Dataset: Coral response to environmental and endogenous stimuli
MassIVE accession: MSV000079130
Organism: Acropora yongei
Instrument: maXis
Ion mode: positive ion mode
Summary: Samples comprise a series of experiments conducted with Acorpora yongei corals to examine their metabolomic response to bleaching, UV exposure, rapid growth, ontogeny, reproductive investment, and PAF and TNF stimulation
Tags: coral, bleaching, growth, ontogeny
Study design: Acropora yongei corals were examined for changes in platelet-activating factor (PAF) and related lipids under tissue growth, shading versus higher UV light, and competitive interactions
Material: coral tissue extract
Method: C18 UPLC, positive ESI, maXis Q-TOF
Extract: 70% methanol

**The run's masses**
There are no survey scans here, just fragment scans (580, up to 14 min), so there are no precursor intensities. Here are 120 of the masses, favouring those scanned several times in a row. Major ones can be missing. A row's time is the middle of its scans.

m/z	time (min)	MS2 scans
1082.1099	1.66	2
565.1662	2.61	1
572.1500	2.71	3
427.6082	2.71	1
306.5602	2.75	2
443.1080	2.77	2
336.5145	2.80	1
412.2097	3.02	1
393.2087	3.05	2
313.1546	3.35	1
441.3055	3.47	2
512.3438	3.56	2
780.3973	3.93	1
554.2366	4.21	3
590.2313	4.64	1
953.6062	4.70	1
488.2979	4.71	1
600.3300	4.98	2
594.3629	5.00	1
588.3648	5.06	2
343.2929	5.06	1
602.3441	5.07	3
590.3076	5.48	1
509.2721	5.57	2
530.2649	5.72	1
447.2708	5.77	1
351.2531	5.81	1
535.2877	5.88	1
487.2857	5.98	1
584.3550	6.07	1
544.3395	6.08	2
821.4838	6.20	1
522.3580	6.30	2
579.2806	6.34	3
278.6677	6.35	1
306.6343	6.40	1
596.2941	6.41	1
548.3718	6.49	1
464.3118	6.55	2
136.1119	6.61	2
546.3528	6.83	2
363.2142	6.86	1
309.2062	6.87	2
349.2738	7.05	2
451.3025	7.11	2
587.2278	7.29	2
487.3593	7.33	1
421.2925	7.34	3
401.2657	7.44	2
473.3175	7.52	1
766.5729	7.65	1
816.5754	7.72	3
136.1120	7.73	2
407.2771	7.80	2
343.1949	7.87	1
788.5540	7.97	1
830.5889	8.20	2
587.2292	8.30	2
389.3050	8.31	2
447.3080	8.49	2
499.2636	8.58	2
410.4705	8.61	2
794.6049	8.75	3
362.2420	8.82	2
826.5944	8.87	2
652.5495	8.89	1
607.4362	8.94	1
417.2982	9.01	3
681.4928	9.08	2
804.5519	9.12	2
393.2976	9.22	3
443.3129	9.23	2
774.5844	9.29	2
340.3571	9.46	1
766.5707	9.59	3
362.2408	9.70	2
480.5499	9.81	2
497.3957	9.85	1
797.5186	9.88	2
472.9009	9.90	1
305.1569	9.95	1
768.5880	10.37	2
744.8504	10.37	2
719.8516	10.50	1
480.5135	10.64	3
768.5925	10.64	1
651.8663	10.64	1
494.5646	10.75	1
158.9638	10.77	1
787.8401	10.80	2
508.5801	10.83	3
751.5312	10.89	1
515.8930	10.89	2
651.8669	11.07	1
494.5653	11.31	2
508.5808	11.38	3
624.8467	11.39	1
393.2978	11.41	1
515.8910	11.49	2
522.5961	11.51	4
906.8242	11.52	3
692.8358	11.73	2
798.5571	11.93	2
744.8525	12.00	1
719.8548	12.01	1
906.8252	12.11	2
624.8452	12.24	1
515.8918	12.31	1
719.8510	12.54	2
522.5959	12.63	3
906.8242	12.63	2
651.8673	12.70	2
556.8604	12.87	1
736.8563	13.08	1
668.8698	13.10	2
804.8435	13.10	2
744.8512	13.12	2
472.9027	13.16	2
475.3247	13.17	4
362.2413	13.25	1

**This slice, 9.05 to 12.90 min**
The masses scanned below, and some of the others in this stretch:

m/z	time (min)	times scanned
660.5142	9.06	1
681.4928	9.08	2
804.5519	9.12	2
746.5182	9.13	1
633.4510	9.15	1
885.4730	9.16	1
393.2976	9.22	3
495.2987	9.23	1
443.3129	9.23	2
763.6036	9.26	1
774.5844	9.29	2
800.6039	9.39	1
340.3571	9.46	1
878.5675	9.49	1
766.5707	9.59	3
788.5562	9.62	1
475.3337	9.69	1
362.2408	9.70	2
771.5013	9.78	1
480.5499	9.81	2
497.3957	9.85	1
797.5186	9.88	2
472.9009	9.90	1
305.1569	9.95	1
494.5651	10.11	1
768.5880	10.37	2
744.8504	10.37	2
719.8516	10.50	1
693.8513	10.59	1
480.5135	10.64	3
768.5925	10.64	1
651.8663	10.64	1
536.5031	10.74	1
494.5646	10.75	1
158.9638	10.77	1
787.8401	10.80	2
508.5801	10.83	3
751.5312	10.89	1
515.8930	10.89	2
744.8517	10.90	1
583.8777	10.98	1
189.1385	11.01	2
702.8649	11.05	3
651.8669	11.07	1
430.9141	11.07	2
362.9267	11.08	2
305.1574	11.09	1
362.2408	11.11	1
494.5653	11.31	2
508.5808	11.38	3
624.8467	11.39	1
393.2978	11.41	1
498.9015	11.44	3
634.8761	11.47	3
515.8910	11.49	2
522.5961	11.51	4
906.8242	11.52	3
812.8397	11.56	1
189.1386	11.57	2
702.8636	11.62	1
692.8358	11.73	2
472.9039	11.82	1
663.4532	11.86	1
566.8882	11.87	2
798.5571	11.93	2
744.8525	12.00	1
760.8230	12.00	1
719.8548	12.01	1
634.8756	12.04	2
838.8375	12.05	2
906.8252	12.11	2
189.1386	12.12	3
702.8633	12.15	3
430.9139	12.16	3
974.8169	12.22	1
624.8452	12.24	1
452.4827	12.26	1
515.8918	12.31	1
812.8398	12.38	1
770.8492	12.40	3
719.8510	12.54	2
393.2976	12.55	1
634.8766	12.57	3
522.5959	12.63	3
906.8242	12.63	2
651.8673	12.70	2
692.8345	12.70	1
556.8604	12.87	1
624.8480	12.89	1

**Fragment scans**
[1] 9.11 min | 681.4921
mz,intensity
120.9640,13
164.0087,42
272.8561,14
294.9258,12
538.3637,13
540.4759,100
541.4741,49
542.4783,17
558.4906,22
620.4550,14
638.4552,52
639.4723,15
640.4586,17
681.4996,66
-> A weak lead: PE-Cer 34:2;O2, C36H71N2O6P, [M+Na]+.
Peaks: 538.3637 C28H54NNaO5P+; 540.4759 C34H63NNaO2+; 638.4552 C34H66NNaO6P+ loss of C2H5N; 639.4723 C35H69NaO6P+ loss of CH2N2; 681.4996 precursor

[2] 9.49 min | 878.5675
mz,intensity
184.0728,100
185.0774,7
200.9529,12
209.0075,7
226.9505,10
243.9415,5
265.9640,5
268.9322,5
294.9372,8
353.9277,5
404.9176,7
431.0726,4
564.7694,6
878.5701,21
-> Likely the lipid PC 44:12 (C52H80NO8P, [M+H]+). This scan alone may not settle the call.
Peaks: 184.0728 C5H15NO4P+; 878.5701 precursor

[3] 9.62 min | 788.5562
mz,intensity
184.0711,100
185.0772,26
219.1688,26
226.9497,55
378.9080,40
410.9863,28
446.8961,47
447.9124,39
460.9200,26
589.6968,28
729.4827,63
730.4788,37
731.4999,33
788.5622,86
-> Tentative composition C44H80NNaO7P+. Another ion of the same compound would help confirm this. Much of the strong signal is not assigned to this ion.

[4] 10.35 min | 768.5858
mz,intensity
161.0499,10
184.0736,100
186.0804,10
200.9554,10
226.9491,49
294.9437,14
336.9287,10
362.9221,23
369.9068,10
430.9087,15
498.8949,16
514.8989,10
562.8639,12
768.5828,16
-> A weak lead: PC O-36:4, C44H83NO7P, [M]+. Much of the strong signal is not assigned to this ion.

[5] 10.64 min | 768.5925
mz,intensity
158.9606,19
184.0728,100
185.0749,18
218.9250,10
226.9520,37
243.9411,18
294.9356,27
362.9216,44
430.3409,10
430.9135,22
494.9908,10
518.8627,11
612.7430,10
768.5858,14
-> A weak lead: PC O-36:4, C44H83NO7P, [M]+. Much of the strong signal is not assigned to this ion.

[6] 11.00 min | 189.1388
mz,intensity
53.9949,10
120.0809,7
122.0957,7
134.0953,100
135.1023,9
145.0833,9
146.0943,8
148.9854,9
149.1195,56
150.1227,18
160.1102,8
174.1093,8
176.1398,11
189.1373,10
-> Likely formula C12H16N2 ([M+H]+, ion C12H17N2+).
Peaks: 120.0809 C8H10N+ loss of C4H7N; 122.0957 C8H12N+ loss of C4H5N; 134.0953 C9H12N+ loss of C3H5N; 160.1102 C11H14N+ loss of CH3N; 189.1373 precursor
Possible structures for C12H16N2 [M+H]+ (probability): 3-(N-ethyl-3-methylanilino)propanenitrile, CCN(CCC#N)c1cccc(C)c1 17%; other 83%

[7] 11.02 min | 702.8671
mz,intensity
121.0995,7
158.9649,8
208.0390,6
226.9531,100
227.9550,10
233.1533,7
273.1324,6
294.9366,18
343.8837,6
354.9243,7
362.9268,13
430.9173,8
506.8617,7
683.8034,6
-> Likely salt cluster ion. This scan alone may not settle the call.

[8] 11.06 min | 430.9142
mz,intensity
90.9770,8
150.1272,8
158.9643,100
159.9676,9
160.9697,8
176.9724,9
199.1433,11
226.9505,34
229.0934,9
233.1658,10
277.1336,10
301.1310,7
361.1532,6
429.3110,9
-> Likely salt cluster ion.

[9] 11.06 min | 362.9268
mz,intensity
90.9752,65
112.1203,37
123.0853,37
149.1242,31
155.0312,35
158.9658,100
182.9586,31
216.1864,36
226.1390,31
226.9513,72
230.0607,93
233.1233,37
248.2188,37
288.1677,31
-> Likely salt cluster ion. This scan alone may not settle the call.

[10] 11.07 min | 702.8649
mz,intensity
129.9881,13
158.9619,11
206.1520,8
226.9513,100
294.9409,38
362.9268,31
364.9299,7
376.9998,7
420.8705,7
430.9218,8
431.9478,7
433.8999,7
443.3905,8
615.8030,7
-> Likely salt cluster ion. This scan alone may not settle the call.

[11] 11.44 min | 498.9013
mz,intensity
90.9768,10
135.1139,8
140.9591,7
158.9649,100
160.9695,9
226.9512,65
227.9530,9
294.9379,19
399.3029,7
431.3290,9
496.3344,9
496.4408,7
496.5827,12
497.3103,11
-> Likely salt cluster ion.

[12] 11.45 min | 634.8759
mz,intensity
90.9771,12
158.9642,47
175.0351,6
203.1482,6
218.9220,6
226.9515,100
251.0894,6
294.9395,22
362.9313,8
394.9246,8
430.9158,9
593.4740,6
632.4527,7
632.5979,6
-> Likely salt cluster ion.

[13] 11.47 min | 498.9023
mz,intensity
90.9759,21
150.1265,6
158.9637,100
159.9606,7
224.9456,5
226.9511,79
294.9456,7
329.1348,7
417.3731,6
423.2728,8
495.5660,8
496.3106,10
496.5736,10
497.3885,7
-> Likely salt cluster ion.

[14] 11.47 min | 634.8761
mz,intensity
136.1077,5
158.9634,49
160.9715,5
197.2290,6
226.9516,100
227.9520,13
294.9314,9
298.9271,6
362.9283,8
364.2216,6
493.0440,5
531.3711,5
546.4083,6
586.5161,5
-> Likely salt cluster ion.

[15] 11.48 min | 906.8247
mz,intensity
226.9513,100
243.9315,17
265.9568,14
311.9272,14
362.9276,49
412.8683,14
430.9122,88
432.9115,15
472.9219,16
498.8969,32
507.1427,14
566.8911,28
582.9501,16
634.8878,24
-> Likely salt cluster ion. This scan alone may not settle the call.

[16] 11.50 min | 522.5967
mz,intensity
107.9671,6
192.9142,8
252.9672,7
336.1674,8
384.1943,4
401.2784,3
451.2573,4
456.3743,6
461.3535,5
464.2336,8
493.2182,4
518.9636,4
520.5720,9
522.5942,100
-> Tentative composition C36H76N+. This scan alone may not settle the call.

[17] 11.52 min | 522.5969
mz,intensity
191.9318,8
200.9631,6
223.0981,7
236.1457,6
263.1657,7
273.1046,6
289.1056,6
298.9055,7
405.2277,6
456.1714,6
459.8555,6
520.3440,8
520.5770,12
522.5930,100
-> Tentative composition C36H76N+.

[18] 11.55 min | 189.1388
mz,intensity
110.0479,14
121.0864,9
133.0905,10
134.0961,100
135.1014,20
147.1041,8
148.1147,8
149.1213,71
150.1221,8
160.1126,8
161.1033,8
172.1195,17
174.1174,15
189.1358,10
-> The ion is C12H17N2+. This scan alone may not settle the call.
Peaks: 134.0961 C9H12N+ loss of C3H5N; 160.1126 C11H14N+ loss of CH3N

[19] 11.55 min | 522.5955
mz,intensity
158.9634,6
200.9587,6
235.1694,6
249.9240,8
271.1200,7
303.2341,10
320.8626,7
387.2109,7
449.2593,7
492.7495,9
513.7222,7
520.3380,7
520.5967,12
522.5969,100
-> Tentative composition C36H76N+. This scan alone may not settle the call.

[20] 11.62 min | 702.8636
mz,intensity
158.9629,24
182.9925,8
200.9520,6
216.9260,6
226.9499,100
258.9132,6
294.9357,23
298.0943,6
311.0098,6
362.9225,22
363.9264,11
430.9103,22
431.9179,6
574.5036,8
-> Likely salt cluster ion. This scan alone may not settle the call.

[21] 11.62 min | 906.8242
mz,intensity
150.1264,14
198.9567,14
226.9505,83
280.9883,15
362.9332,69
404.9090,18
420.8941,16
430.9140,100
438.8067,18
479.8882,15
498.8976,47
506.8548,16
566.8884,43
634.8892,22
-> Likely salt cluster ion. This scan alone may not settle the call.

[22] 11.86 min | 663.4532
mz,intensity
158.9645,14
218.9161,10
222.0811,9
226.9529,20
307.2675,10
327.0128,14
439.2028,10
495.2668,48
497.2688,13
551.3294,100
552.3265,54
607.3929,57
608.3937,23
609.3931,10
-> The ion is C42H64O4P+.
Peaks: 439.2028 C26H32O4P+; 495.2668 C30H40O4P+; 551.3294 C34H48O4P+; 607.3929 C38H56O4P+ loss of C4H8
Possible structures for C42H63O4P [M+H]+ (probability): Tris(2,4-di-tert-butylphenyl)phosphate, CC(C)(C)c1ccc(OP(=O)(Oc2ccc(C(C)(C)C)cc2C(C)(C)C)Oc2ccc(C(C)(C)C)cc2C(C)(C)C)c(C(C)(C)C)c1 43%; tris(2,6-ditert-butylphenyl) phosphate, CC(C)(C)c1cccc(C(C)(C)C)c1OP(=O)(Oc1c(C(C)(C)C)cccc1C(C)(C)C)Oc1c(C(C)(C)C)cccc1C(C)(C)C 8%; other 49%

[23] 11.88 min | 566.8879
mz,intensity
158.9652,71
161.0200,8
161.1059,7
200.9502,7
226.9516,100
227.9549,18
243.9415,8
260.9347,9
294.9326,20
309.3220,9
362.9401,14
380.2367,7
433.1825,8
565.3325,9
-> Likely salt cluster ion. This scan alone may not settle the call.

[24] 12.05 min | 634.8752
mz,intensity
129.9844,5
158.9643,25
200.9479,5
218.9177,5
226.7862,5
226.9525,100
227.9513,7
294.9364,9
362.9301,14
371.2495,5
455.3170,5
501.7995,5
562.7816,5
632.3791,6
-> Likely salt cluster ion. This scan alone may not settle the call.

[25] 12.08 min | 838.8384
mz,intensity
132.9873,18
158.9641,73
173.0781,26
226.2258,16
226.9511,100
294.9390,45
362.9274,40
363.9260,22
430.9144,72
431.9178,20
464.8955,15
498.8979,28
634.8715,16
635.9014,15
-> Likely salt cluster ion. This scan alone may not settle the call.

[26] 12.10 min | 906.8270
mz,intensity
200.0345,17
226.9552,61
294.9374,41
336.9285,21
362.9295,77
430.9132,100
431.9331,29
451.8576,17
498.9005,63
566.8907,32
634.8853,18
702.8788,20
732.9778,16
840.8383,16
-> Likely salt cluster ion. This scan alone may not settle the call.

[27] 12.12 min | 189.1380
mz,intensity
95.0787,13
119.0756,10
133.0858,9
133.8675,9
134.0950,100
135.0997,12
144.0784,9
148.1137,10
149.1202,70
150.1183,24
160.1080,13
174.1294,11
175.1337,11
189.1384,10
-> The ion is C12H17N2+. This scan alone may not settle the call.
Peaks: 134.0950 C9H12N+ loss of C3H5N; 148.1137 C10H14N+ loss of C2H3N; 189.1384 precursor

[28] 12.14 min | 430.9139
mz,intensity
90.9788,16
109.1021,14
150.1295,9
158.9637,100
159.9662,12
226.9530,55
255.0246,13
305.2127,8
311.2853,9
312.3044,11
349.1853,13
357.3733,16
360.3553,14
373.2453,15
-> Likely salt cluster ion. This scan alone may not settle the call.

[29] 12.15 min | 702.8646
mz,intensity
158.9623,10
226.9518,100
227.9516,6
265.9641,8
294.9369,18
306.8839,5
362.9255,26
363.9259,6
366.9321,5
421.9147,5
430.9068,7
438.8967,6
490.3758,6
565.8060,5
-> Likely salt cluster ion. This scan alone may not settle the call.

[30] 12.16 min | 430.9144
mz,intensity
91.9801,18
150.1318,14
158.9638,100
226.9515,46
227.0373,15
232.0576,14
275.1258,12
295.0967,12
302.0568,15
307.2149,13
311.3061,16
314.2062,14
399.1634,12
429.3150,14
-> Likely salt cluster ion. This scan alone may not settle the call.

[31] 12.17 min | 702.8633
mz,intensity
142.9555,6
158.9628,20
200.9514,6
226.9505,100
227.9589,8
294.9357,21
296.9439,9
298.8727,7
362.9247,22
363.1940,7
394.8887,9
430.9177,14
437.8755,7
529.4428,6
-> Likely salt cluster ion. This scan alone may not settle the call.

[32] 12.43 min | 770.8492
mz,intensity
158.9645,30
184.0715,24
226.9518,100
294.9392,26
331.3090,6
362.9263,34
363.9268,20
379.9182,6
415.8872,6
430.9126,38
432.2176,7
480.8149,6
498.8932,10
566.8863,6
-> Likely salt cluster ion. This scan alone may not settle the call.

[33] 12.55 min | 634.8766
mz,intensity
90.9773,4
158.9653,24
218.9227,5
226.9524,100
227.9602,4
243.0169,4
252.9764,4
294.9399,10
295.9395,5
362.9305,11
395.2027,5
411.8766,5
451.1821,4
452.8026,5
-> Likely salt cluster ion.

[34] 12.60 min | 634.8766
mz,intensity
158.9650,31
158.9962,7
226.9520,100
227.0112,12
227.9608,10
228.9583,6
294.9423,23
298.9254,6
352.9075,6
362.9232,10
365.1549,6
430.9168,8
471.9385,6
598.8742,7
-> Likely salt cluster ion. This scan alone may not settle the call.

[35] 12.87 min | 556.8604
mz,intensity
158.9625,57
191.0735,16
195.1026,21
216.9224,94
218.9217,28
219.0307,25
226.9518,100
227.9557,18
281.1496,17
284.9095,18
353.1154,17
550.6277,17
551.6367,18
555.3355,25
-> Likely inorganic or metal-containing ion. This scan alone may not settle the call.

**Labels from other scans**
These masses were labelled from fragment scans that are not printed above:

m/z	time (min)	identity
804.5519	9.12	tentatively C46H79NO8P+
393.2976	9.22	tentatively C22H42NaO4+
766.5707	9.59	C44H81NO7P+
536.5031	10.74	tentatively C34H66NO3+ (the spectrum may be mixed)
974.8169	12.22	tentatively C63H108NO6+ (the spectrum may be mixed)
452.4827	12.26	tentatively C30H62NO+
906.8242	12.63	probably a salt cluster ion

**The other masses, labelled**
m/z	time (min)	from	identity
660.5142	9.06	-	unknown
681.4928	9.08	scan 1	tentatively PE-Cer 34:2;O2, C36H71N2O6P [M+Na]+
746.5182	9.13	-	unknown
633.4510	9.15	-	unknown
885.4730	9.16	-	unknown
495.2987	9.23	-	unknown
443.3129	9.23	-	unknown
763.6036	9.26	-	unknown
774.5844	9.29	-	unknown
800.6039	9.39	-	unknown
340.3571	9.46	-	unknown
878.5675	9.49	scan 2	likely PC 44:12, C52H80NO8P [M+H]+
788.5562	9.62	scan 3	tentatively C44H80NNaO7P+ (the spectrum may be mixed)
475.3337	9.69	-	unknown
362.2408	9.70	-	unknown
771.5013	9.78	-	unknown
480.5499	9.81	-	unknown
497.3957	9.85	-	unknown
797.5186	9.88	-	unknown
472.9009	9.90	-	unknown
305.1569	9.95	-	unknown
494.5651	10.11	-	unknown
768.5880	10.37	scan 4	tentatively PC O-36:4, C44H83NO7P [M]+ (the spectrum may be mixed)
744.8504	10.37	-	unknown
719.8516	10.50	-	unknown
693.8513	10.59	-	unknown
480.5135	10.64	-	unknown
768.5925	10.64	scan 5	tentatively PC O-36:4, C44H83NO7P [M]+ (the spectrum may be mixed)
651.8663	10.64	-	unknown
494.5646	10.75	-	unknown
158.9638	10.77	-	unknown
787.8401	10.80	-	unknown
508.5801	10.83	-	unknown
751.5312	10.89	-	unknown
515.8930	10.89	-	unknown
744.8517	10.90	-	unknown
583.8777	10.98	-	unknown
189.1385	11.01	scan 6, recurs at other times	probably C12H16N2 [M+H]+ (perhaps background, or a peak's tail)
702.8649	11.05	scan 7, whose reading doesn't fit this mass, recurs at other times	unknown (perhaps background, or a peak's tail)
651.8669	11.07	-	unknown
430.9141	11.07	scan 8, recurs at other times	probably a salt cluster ion (perhaps background, or a peak's tail)
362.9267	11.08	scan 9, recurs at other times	probably a salt cluster ion (perhaps background, or a peak's tail)
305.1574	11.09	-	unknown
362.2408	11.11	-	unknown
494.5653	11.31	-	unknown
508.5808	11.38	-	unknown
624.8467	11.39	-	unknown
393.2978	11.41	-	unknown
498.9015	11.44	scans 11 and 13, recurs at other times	probably a salt cluster ion (perhaps background, or a peak's tail)
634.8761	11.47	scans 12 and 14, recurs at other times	probably a salt cluster ion (perhaps background, or a peak's tail)
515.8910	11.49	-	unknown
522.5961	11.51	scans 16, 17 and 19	tentatively C36H76N+
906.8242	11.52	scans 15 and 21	probably a salt cluster ion
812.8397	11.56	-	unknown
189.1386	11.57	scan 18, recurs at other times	probably C12H17N2+ (perhaps background, or a peak's tail)
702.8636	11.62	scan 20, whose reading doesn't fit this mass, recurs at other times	unknown (perhaps background, or a peak's tail)
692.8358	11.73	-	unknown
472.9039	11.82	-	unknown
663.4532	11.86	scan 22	C42H64O4P+
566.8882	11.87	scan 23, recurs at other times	probably a salt cluster ion (perhaps background, or a peak's tail)
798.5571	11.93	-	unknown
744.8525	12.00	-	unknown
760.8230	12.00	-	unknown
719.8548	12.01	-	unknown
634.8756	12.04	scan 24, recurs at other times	probably a salt cluster ion (perhaps background, or a peak's tail)
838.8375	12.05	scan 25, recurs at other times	probably a salt cluster ion (perhaps background, or a peak's tail)
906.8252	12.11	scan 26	probably a salt cluster ion
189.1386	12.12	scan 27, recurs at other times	probably C12H17N2+ (perhaps background, or a peak's tail)
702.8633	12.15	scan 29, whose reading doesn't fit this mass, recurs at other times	unknown (perhaps background, or a peak's tail)
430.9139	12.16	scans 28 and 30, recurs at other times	probably a salt cluster ion (perhaps background, or a peak's tail)
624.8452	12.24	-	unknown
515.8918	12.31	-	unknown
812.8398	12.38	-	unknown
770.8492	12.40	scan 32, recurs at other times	probably a salt cluster ion (perhaps background, or a peak's tail)
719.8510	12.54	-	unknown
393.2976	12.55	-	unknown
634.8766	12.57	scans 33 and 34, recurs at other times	probably a salt cluster ion (perhaps background, or a peak's tail)
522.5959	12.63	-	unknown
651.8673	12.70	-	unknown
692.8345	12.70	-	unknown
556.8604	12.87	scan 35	probably an inorganic or metal-containing ion
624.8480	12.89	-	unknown